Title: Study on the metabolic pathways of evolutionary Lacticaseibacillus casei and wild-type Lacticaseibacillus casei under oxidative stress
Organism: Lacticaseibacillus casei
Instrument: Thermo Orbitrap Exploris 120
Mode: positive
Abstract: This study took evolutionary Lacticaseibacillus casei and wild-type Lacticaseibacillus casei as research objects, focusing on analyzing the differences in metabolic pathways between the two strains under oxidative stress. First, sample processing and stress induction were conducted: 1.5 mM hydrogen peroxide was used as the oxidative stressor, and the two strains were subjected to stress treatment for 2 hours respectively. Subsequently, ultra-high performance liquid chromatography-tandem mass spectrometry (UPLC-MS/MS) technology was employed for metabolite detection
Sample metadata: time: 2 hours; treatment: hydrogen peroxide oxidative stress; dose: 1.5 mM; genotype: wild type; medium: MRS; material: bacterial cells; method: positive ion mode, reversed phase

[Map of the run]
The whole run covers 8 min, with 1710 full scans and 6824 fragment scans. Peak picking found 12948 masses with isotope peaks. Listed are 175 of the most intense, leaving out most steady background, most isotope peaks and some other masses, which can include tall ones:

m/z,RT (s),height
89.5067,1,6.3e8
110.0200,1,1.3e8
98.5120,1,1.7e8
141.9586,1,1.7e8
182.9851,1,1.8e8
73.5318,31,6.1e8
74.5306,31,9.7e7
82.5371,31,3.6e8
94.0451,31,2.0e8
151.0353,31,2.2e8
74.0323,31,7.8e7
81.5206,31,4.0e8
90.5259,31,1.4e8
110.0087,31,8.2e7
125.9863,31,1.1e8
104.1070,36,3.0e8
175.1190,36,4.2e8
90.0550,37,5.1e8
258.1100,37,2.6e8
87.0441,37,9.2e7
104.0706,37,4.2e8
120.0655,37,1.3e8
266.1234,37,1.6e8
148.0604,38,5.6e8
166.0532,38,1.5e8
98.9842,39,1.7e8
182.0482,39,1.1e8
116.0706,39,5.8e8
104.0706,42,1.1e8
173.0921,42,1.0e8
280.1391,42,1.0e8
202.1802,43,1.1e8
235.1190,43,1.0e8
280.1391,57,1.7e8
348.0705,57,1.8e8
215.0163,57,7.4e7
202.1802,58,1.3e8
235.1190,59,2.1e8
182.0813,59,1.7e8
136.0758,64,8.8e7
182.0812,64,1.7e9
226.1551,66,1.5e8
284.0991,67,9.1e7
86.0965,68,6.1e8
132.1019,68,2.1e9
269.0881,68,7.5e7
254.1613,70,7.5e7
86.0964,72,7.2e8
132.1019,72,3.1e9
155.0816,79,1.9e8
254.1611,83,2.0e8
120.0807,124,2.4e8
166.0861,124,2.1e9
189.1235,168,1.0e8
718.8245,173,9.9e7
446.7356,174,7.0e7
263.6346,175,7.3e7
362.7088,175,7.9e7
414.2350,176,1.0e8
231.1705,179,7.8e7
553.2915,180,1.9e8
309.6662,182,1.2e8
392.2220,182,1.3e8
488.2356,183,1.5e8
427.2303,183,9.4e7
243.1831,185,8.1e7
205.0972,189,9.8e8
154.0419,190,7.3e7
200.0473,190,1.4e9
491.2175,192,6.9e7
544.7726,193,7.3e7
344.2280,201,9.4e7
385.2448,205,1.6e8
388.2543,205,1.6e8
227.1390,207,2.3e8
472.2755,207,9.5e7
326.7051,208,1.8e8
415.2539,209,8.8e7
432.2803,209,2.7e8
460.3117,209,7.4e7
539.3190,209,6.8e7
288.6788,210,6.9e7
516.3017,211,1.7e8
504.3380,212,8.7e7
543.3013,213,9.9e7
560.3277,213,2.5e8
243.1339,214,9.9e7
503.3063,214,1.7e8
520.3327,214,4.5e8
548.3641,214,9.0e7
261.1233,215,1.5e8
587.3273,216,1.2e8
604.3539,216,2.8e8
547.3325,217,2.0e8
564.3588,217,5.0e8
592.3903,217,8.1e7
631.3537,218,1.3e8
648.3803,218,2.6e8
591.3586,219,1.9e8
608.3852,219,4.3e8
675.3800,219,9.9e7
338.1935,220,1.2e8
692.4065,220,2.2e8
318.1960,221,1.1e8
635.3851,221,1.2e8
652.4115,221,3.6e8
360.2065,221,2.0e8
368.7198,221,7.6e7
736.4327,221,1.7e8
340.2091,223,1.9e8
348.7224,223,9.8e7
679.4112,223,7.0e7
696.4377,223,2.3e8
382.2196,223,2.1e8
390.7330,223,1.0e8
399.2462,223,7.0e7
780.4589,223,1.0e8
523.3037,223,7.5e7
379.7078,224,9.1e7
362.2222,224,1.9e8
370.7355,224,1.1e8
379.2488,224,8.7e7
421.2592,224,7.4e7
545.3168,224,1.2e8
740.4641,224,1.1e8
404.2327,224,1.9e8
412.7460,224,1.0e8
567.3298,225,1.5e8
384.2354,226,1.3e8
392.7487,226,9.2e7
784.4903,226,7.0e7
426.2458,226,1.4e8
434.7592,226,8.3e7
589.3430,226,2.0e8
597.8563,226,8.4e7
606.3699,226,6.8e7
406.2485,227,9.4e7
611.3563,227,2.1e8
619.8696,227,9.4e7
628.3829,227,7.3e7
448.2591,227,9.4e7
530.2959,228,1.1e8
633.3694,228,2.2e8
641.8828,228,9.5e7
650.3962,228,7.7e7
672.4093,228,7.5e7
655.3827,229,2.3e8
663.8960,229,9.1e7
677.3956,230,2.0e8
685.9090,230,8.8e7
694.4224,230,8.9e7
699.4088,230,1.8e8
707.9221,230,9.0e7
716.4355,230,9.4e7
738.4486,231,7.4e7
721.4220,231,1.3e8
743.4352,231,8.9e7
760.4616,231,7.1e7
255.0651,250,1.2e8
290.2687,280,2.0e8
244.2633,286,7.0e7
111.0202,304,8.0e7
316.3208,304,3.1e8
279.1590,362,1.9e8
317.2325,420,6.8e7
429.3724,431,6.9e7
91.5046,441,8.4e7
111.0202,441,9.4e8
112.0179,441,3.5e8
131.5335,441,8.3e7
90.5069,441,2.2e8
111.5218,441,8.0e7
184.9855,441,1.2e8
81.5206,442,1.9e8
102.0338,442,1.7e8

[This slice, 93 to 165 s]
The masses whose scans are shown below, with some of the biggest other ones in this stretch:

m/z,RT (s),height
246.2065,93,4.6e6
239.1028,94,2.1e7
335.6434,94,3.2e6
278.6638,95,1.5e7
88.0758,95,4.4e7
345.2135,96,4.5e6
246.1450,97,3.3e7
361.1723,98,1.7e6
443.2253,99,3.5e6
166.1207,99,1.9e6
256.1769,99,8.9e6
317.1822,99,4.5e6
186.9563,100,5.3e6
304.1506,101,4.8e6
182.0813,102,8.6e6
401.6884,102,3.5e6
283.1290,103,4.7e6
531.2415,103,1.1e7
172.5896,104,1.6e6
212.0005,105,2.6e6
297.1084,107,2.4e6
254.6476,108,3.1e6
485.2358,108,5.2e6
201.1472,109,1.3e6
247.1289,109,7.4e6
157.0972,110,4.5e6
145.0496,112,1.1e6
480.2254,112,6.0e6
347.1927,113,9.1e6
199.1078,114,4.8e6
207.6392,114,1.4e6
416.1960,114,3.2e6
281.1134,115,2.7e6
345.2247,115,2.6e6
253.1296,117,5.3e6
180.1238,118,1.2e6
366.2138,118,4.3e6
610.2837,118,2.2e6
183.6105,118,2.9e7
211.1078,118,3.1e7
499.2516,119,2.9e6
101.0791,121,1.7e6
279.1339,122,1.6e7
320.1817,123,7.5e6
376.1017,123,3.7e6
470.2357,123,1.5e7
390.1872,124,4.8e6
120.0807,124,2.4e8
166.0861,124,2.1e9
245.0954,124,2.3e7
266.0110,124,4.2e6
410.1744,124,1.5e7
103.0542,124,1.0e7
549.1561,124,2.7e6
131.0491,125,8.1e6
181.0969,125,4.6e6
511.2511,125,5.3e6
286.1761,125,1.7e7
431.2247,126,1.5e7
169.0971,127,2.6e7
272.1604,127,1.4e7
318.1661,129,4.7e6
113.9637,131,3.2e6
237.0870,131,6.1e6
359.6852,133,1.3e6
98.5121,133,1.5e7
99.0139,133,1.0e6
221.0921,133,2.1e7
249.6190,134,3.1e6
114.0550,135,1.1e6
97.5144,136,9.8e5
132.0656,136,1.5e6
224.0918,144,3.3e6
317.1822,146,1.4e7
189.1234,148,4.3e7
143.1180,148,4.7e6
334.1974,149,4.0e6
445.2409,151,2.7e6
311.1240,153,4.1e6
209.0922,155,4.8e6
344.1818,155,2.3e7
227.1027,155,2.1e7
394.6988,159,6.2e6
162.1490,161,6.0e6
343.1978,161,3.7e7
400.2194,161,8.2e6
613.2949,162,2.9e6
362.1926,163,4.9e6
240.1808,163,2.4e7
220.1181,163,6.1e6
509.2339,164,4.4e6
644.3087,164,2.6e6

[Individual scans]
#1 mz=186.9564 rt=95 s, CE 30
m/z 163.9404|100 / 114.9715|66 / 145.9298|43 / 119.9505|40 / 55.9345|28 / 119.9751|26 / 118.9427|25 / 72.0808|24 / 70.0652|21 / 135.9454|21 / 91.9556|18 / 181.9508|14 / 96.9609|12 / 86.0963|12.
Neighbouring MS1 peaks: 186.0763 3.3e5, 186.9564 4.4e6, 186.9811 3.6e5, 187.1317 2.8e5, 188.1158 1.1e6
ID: Likely inorganic or metal-containing ion. Estimated probability 0.80.

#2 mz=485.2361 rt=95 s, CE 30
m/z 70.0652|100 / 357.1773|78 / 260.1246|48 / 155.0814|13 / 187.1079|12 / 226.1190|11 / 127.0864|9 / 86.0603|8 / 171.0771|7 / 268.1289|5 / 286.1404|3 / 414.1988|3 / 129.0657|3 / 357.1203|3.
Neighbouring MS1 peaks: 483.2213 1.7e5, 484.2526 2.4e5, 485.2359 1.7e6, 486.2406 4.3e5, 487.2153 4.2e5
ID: Likely formula C20H32N6O8 ([M+H]+, ion C20H33N6O8+). Estimated probability 0.96. Class: Polypeptides.
Peaks: 70.0652 C4H8N+; 86.0603 C4H8NO+; 127.0864 C6H11N2O+; 155.0814 C7H11N2O2+; 171.0771 C7H11N2O3+; 187.1079 C8H15N2O3+; 226.1190 C10H16N3O3+; 260.1246 C10H18N3O5+; 268.1289 C12H18N3O4+; 357.1773 C15H25N4O6+

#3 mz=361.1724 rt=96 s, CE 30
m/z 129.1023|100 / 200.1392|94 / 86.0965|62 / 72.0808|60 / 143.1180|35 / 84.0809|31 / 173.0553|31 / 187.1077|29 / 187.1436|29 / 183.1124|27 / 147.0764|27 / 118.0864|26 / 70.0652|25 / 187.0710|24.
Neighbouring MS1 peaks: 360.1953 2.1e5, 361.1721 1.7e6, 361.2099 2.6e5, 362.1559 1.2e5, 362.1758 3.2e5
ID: Likely formula C14H24N4O7 ([M+H]+, ion C14H25N4O7+). Estimated probability 0.97.
Peaks: 70.0652 C4H8N+; 72.0808 C4H10N+; 84.0809 C5H10N+; 86.0965 C5H12N+; 118.0864 C5H12NO2+; 129.1023 C6H13N2O+; 143.1180 C7H15N2O+; 147.0764 C5H11N2O3+; 173.0553 C6H9N2O4+; 183.1124 C9H15N2O2+; 187.0710 C7H11N2O4+; 187.1077 C8H15N2O3+; 187.1436 C9H19N2O2+; 200.1392 C9H18N3O2+

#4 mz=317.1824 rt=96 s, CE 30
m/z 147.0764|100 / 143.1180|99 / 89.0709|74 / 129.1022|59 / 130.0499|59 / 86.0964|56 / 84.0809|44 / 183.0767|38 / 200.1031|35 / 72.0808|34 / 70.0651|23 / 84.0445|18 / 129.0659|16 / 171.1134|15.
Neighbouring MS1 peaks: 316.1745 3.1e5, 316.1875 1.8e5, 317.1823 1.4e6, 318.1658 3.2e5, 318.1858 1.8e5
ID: Likely formula C13H24N4O5 ([M+H]+, ion C13H25N4O5+). Estimated probability 1.00.
Peaks: 70.0651 C4H8N+; 72.0808 C4H10N+; 84.0445 C4H6NO+; 84.0809 C5H10N+; 86.0964 C5H12N+; 89.0709 C3H9N2O+; 129.0659 C5H9N2O2+; 129.1022 C6H13N2O+; 130.0499 C5H8NO3+; 143.1180 C7H15N2O+; 147.0764 C5H11N2O3+; 171.1134 C8H15N2O2+; 183.0767 C8H11N2O3+; 200.1031 C8H14N3O3+

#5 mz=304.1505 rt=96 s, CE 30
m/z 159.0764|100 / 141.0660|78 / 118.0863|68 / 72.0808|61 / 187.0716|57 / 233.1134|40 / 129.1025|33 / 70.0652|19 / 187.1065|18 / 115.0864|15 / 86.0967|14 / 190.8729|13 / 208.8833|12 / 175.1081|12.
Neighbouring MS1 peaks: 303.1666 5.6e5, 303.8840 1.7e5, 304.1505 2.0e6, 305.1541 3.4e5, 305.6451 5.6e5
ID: Likely formula C12H21N3O6 ([M+H]+, ion C12H22N3O6+). Estimated probability 0.98.
Peaks: 70.0652 C4H8N+; 72.0808 C4H10N+; 86.0967 C5H12N+; 115.0864 C5H11N2O+; 118.0863 C5H12NO2+; 129.1025 C6H13N2O+; 141.0660 C6H9N2O2+; 159.0764 C6H11N2O3+; 175.1081 C7H15N2O3+; 187.0716 C7H11N2O4+; 233.1134 C9H17N2O5+ loss of C3H5NO

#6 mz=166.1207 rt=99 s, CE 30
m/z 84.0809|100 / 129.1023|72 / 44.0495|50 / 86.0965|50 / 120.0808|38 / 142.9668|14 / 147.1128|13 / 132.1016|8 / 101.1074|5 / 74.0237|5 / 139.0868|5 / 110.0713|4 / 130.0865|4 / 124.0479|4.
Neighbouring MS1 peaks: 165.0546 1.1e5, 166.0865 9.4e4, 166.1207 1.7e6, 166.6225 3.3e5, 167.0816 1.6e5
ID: Best ion formula, uncertain: C10H16NO+. Estimated probability 0.83.
Peaks: 44.0495 C2H6N+; 84.0809 C5H10N+ loss of C5H6O; 86.0965 C5H12N+ loss of C5H4O; 120.0808 C8H10N+ loss of C2H6O

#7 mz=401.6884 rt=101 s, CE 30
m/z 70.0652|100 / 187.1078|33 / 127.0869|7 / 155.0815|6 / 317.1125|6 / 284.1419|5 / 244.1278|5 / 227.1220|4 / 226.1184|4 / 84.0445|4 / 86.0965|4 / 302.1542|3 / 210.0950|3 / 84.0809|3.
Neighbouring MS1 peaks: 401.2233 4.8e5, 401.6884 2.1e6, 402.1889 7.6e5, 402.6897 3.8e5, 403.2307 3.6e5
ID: Low-mass fragments fit 155.0815 C7H11N2O2+, 127.0869 C6H11N2O+, 70.0652 C4H8N+. Formula: undetermined. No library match.

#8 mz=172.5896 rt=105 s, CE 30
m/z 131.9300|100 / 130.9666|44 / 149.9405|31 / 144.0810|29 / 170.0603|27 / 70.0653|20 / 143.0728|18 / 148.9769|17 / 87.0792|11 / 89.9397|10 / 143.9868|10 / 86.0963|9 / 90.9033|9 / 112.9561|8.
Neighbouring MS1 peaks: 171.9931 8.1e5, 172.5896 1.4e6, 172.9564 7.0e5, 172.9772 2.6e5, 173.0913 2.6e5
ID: Formula: undetermined. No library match. The spectrum may be mixed.

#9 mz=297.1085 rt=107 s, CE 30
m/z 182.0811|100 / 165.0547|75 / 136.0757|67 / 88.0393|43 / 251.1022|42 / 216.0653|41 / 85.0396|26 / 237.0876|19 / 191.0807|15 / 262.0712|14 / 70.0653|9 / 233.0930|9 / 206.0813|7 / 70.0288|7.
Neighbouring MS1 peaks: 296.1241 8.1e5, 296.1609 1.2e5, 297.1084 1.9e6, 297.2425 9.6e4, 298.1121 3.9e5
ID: Likely Aspartyltyrosine, NC(CC(=O)O)C(=O)NC(Cc1ccc(O)cc1)C(=O)O or a close isomer (C13H16N2O6, [M+H]+). Estimated probability 0.71.
Peaks: 70.0288 C3H4NO+; 70.0653 C4H8N+; 85.0396 C3H5N2O+; 88.0393 C3H6NO2+; 136.0757 C8H10NO+; 165.0547 C9H9O3+; 182.0811 C9H12NO3+; 191.0807 C10H11N2O2+; 206.0813 C11H12NO3+ loss of C2H5NO3; 216.0653 C12H10NO3+; 233.0930 C12H13N2O3+ loss of CH2O2 + H2O; 237.0876 C11H13N2O4+ loss of C2H4O2; 251.1022 C12H15N2O4+ loss of CH2O2; 262.0712 C13H12NO5+ loss of H2O + NH3

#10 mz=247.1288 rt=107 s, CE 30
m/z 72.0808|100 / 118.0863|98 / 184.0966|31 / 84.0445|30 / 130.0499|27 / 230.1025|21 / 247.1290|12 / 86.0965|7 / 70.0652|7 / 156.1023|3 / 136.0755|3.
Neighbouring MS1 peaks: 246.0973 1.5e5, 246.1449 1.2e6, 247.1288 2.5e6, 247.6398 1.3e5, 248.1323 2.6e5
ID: [M+H]+ of C10H18N2O5, probably gamma-glutamylvaline, CC(C)C(NC(=O)CCC(N)C(=O)O)C(=O)O. Estimated probability 0.70. Class: Carboxylic acids and derivatives.
Chance of each structure for C10H18N2O5 [M+H]+: gamma-glutamylvaline, CC(C)C(NC(=O)CCC(N)C(=O)O)C(=O)O 0.70; 2-amino-5-[[(1S)-1-carboxybutyl]amino]-5-oxopentanoic acid, CCCC(NC(=O)CCC(N)C(=O)O)C(=O)O 0.04; something else 0.26
Peaks: 70.0652 C4H8N+; 72.0808 C4H10N+ valine immonium; 84.0445 C4H6NO+; 86.0965 C5H12N+; 118.0863 C5H12NO2+; 130.0499 C5H8NO3+; 184.0966 C9H14NO3+ loss of CH5NO2; 230.1025 C10H16NO5+ loss of NH3; 247.1290 precursor

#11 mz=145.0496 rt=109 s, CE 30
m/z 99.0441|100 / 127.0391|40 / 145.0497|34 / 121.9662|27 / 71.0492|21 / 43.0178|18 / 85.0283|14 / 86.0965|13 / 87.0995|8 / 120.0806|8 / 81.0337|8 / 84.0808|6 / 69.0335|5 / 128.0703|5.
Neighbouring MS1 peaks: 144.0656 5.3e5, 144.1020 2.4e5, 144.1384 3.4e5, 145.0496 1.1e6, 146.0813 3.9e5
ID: Precursor loses H2O to 127.0391, CH2O2 to 99.0441, C2H4O2 to 85.0283, C2H2O3 to 71.0492. Low-mass fragments fit 127.0391 C6H7O3+, 99.0441 C5H7O2+, 85.0283 C4H5O2+, 81.0337 C5H5O+, 71.0492 C4H7O+, 43.0178 C2H3O+. Formula: undetermined. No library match.

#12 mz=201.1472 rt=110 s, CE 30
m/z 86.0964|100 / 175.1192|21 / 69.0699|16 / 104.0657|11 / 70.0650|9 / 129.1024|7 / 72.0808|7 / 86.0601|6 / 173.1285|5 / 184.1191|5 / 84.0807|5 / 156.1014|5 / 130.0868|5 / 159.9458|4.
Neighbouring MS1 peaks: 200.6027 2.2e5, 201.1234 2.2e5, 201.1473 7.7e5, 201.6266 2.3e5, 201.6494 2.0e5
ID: Low-mass fragments fit 173.1285 C8H17N2O2+, 129.1024 C6H13N2O+, 69.0699 C5H9+. Formula: undetermined. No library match. The spectrum may be mixed.

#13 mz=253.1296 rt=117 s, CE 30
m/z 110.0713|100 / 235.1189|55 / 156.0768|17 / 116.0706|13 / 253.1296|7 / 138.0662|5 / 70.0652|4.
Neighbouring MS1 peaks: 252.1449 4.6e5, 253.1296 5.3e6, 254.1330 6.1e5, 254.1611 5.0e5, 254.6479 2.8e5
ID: [M+H]+ of C11H16N4O3; a weak lead is Histidylproline, NC(Cc1c[nH]cn1)C(=O)N1CCCC1C(=O)O or something close to it. Estimated probability 0.54. Class: Carboxylic acids and derivatives.
Peaks: 70.0652 C4H8N+; 110.0713 C5H8N3+; 116.0706 C5H10NO2+; 138.0662 C6H8N3O+; 156.0768 C6H10N3O2+ loss of C5H7NO; 235.1189 C11H15N4O2+ loss of H2O; 253.1296 precursor

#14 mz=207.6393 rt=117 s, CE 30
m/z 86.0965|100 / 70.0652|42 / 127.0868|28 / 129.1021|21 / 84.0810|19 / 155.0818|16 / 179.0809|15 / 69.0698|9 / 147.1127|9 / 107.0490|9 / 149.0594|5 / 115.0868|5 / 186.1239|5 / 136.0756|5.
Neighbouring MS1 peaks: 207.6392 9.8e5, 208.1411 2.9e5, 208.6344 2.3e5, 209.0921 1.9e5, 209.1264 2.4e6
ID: Formula: undetermined. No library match.

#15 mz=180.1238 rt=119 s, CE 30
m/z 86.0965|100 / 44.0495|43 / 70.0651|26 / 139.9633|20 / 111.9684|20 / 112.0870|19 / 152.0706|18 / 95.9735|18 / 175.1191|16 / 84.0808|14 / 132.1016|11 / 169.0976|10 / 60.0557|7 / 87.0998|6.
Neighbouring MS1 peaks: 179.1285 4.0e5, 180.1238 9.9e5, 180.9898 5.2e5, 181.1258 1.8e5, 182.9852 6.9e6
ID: Low-mass fragments fit 132.1016 C6H14NO2+, 112.0870 C5H10N3+, 86.0965 C5H12N+, 44.0495 C2H6N+. Formula: undetermined. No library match.

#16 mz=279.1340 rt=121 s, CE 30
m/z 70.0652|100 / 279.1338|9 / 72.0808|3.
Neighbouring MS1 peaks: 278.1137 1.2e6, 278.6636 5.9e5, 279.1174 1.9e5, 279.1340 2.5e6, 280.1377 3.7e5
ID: Likely prolyltyrosine, O=C(O)C(Cc1ccc(O)cc1)NC(=O)C1CCCN1 or a close isomer (C14H18N2O4, [M+H]+). Estimated probability 0.79. Class: Carboxylic acids and derivatives.
Peaks: 70.0652 C4H8N+; 279.1338 precursor

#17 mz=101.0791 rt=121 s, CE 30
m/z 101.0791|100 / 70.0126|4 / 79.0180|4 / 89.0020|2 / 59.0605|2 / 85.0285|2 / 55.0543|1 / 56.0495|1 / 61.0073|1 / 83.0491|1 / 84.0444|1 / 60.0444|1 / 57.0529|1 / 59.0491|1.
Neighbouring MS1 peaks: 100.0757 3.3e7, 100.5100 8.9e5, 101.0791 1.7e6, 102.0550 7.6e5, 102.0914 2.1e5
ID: Formula: undetermined. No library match. The spectrum may be mixed.

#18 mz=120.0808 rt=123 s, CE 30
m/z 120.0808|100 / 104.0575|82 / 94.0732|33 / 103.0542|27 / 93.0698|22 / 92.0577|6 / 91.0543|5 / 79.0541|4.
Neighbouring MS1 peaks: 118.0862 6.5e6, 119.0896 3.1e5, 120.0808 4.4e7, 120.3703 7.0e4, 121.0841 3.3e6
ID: Composition C8H10N+; not identified further. May be an in-source fragment.

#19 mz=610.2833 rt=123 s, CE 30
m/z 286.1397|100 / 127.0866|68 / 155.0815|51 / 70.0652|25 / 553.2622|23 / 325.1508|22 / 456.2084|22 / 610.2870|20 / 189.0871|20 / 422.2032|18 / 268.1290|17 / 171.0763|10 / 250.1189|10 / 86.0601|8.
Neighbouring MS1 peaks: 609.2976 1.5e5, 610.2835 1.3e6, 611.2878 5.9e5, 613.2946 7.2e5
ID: [M+H]+ of C26H39N7O10; a weak lead is NCC(=O)N1CCCC1C(=O)N1CC(O)CC1C(=O)NCC(=O)N1CCCC1C(=O)N1CC(O)CC1C(=O)NCC(=O)O or something close to it. Estimated probability 0.61.
Peaks: 70.0652 C4H8N+; 86.0601 C4H8NO+; 127.0866 C6H11N2O+; 155.0815 C7H11N2O2+; 171.0763 C7H11N2O3+; 189.0871 C7H13N2O4+; 250.1189 C12H16N3O3+; 268.1290 C12H18N3O4+; 286.1397 C12H20N3O5+; 325.1508 C14H21N4O5+; 456.2084 C19H30N5O8+; 553.2622 C24H37N6O9+ loss of C2H3NO; 610.2870 precursor

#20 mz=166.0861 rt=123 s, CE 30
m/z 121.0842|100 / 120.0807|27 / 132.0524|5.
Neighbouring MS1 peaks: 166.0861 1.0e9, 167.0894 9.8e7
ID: Composition C9H12NO2+; not identified further. May be an in-source fragment. Some main peaks are unassigned, so the spectrum may be mixed.

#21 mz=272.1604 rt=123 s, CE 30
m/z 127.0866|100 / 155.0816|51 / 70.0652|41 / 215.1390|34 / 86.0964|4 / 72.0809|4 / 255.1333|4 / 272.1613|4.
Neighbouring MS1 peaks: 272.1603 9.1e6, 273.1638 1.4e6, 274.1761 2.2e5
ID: [M+H]+ of C12H21N3O4; a weak lead is Gly-Pro-Val, CC(C)C(NC(=O)C1CCCN1C(=O)CN)C(=O)O or something close to it. Estimated probability 0.68. Class: Polypeptides.
Peaks: 70.0652 C4H8N+; 72.0809 C4H10N+; 86.0964 C5H12N+; 127.0866 C6H11N2O+; 155.0816 C7H11N2O2+; 215.1390 C10H19N2O3+ loss of C2H3NO; 272.1613 precursor

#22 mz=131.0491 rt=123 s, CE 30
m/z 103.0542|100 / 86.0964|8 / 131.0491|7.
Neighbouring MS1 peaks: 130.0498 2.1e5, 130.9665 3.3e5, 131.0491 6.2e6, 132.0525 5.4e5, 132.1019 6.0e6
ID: Composition C9H7O+; not identified further. This scan alone may not settle the call. Estimated probability 0.98.
Peaks: 103.0542 C8H7+ loss of CO; 131.0491 precursor

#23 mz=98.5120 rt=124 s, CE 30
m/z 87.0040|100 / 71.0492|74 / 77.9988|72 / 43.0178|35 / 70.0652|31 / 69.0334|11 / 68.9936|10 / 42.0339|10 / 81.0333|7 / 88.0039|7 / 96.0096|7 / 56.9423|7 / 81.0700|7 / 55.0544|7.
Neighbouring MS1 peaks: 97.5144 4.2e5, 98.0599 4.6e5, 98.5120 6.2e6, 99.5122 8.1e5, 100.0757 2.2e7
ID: Formula: undetermined. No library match.

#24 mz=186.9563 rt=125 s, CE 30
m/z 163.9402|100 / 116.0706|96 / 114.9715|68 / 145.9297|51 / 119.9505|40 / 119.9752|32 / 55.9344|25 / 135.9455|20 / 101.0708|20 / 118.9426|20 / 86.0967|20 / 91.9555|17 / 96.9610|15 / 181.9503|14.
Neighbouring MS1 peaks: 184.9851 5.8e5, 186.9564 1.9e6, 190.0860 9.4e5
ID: Likely inorganic or metal-containing ion. Estimated probability 0.80.

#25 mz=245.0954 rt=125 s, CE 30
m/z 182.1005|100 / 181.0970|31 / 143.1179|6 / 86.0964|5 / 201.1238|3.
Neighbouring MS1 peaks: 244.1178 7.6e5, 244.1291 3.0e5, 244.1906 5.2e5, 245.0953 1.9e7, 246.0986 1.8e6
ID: Composition C10H17N2O3S+; not identified further. This scan alone may not settle the call.

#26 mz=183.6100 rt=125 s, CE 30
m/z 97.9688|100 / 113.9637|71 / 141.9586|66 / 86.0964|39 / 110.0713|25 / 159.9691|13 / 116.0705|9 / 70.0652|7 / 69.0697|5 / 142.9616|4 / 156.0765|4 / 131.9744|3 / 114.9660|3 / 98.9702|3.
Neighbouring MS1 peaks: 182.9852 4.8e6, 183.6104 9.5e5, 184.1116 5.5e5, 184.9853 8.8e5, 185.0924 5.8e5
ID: Likely multiply charged ion. Another ion of the same compound would help confirm this. Estimated probability 0.90. The spectrum may be mixed.

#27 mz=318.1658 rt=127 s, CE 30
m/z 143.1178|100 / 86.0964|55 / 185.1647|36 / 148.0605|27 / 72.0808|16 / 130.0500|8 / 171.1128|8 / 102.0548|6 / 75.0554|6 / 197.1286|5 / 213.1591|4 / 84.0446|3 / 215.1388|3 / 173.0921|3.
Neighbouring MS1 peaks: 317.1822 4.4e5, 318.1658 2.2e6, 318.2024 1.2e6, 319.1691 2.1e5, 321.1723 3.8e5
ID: [M+H]+ of C13H23N3O6; a weak lead is Leu-Gly-Glu, CC(C)CC(N)C(=O)NCC(=O)NC(CCC(=O)O)C(=O)O or something close to it. Estimated probability 0.51. Class: Polypeptides.
Peaks: 72.0808 C4H10N+; 75.0554 C2H7N2O+; 86.0964 C5H12N+; 102.0548 C4H8NO2+; 130.0500 C5H8NO3+; 143.1178 C7H15N2O+; 148.0605 C5H10NO4+; 171.1128 C8H15N2O2+; 185.1647 C10H21N2O+; 197.1286 C10H17N2O2+; 213.1591 C11H21N2O2+

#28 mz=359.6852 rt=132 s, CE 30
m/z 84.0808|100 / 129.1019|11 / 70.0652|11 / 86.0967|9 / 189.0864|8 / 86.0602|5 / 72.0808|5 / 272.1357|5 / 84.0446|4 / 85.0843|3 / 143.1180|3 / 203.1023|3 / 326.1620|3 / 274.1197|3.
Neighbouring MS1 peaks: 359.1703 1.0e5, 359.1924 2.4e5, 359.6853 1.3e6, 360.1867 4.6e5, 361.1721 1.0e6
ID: Low-mass fragments fit 129.1019 C6H13N2O+, 86.0967 C5H12N+, 86.0602 C4H8NO+, 84.0808 C5H10N+, 70.0652 C4H8N+. Formula: undetermined. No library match.

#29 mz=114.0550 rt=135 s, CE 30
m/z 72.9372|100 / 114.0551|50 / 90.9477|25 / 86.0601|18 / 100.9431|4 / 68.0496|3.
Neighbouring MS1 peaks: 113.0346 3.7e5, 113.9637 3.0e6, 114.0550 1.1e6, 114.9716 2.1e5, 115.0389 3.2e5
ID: Best ion formula, uncertain: C5H8NO2+. May be an in-source fragment. The spectrum may be mixed.

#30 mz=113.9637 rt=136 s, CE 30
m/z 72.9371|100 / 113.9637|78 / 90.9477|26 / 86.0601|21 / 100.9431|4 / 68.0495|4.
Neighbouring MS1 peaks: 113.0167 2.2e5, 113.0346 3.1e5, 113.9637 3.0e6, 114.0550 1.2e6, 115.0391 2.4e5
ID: Likely iron adduct ion: FeC2H4NO+. Estimated probability 0.97.

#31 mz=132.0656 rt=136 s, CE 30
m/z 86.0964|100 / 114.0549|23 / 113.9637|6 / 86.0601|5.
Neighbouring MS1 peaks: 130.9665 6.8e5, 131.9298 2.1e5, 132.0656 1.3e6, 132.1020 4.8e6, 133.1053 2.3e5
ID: Likely formula C5H9NO3 ([M+H]+, ion C5H10NO3+). Some main peaks are unassigned, so the spectrum may be mixed. The spectrum may be mixed.

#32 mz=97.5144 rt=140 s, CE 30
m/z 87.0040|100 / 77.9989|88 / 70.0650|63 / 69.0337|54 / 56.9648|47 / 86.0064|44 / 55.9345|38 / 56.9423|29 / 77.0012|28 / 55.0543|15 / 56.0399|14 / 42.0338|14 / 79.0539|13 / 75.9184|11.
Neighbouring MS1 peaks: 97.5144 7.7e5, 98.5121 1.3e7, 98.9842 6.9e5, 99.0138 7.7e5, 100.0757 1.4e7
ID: Formula: undetermined. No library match. The spectrum may be mixed.

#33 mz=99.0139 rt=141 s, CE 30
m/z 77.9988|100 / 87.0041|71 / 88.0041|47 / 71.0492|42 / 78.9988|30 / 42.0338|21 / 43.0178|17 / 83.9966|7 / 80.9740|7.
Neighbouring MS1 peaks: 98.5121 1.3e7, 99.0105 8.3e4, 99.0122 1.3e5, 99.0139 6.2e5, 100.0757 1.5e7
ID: Formula: undetermined. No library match. The spectrum may be mixed.

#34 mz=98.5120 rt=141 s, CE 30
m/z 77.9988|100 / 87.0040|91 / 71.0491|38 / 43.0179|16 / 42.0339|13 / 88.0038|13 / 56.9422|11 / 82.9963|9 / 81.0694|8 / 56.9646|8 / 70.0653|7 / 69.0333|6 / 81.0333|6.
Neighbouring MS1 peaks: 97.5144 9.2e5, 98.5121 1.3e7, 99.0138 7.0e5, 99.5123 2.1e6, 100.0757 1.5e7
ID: Formula: undetermined. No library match.

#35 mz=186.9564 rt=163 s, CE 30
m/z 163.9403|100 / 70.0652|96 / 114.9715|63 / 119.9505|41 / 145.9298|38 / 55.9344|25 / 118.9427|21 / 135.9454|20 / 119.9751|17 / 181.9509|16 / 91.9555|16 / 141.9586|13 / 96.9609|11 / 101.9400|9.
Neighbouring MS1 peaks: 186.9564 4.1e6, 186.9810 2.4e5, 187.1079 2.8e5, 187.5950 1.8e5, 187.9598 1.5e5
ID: Likely inorganic or metal-containing ion. Estimated probability 0.80.

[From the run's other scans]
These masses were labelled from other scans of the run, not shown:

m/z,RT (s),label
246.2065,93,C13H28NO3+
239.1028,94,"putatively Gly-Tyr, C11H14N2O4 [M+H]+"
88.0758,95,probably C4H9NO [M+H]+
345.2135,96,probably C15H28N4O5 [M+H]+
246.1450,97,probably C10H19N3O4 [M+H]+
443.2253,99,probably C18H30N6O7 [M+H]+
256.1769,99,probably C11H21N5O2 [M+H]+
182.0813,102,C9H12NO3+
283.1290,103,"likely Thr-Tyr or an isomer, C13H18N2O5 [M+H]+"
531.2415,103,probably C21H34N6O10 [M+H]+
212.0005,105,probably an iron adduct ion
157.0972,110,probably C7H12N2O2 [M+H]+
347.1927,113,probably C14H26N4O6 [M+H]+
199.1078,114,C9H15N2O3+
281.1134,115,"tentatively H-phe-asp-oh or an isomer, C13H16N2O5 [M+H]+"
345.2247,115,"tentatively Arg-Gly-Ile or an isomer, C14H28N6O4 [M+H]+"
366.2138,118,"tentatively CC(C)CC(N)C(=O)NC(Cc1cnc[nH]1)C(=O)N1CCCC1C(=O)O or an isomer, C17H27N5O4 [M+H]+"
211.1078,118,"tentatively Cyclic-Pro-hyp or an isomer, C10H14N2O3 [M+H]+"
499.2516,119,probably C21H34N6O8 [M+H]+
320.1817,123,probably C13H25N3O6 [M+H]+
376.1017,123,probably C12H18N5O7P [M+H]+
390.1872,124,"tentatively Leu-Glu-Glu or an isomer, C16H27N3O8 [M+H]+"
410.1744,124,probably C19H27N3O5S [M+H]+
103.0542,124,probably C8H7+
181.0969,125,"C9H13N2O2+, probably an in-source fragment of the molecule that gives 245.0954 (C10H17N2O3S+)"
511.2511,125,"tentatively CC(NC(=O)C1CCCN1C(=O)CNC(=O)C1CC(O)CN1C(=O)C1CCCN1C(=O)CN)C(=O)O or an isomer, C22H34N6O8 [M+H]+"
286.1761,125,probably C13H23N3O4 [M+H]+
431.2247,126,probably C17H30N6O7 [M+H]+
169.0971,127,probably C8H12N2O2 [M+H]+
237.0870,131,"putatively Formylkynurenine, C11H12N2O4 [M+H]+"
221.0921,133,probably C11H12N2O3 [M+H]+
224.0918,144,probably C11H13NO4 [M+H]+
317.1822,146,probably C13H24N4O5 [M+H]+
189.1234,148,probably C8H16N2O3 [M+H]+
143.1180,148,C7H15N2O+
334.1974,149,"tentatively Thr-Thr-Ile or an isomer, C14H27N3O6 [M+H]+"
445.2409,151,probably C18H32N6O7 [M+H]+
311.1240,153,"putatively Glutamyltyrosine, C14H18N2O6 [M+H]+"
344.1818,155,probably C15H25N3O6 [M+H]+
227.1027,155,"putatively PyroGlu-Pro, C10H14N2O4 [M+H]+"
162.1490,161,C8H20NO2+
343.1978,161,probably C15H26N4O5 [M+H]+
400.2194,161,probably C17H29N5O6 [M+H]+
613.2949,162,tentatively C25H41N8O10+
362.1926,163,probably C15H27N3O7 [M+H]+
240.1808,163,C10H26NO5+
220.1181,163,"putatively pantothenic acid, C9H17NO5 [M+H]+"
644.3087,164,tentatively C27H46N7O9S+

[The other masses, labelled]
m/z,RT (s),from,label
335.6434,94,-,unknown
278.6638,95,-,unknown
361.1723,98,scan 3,probably C14H24N4O7 [M+H]+
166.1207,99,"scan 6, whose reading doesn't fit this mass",unknown
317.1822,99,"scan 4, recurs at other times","probably C13H24N4O5 [M+H]+ (perhaps background, or a peak's tail)"
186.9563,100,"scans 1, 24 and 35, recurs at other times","probably an inorganic or metal-containing ion (perhaps background, or a peak's tail)"
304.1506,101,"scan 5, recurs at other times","probably C12H21N3O6 [M+H]+ (perhaps background, or a peak's tail)"
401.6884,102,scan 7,unknown
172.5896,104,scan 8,unknown
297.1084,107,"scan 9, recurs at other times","likely Aspartyltyrosine or an isomer, C13H16N2O6 [M+H]+ (perhaps background, or a peak's tail)"
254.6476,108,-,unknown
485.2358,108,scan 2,probably C20H32N6O8 [M+H]+
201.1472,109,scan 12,unknown
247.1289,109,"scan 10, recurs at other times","likely gamma-glutamylvaline, C10H18N2O5 [M+H]+ (perhaps background, or a peak's tail)"
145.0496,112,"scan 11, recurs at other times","unknown (perhaps background, or a peak's tail)"
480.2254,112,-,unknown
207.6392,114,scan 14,unknown
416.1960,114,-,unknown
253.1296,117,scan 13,"tentatively Histidylproline or an isomer, C11H16N4O3 [M+H]+"
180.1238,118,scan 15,unknown
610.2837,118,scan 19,"tentatively NCC(=O)N1CCCC1C(=O)N1CC(O)CC1C(=O)NCC(=O)N1CCCC1C(=O)N1CC(O)CC1C(=O)NCC(=O)O or an isomer, C26H39N7O10 [M+H]+"
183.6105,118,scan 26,probably a multiply charged ion
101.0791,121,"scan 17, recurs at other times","unknown (perhaps background, or a peak's tail)"
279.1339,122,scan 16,"likely prolyltyrosine or an isomer, C14H18N2O4 [M+H]+"
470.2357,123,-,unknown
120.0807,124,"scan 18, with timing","C8H10N+, probably an in-source fragment of the molecule that gives 166.0861 (C9H12NO2+)"
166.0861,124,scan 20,probably C9H12NO2+ (the spectrum may be mixed)
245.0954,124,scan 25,probably C10H17N2O3S+
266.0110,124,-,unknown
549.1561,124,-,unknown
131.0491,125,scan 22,probably C9H7O+
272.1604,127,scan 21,"tentatively Gly-Pro-Val or an isomer, C12H21N3O4 [M+H]+"
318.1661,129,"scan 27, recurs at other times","tentatively Leu-Gly-Glu or an isomer, C13H23N3O6 [M+H]+ (perhaps background, or a peak's tail)"
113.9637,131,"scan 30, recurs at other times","probably an iron adduct ion (perhaps background, or a peak's tail)"
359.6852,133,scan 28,unknown
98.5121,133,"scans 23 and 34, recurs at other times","unknown (perhaps background, or a peak's tail)"
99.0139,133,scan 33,unknown
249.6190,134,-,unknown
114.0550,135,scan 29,tentatively C5H8NO2+ (the spectrum may be mixed)
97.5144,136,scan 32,unknown
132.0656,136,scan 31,probably C5H9NO3 [M+H]+ (the spectrum may be mixed)
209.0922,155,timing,probably [M+H-H2O]+ of the molecule that gives 227.1027 (putatively PyroGlu-Pro)
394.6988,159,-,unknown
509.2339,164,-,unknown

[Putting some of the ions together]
- At 155 s, 2 masses probably come from one molecule, putatively PyroGlu-Pro (C10H14N2O4): 227.1027 [M+H]+ and 209.0922 [M+H-H2O]+.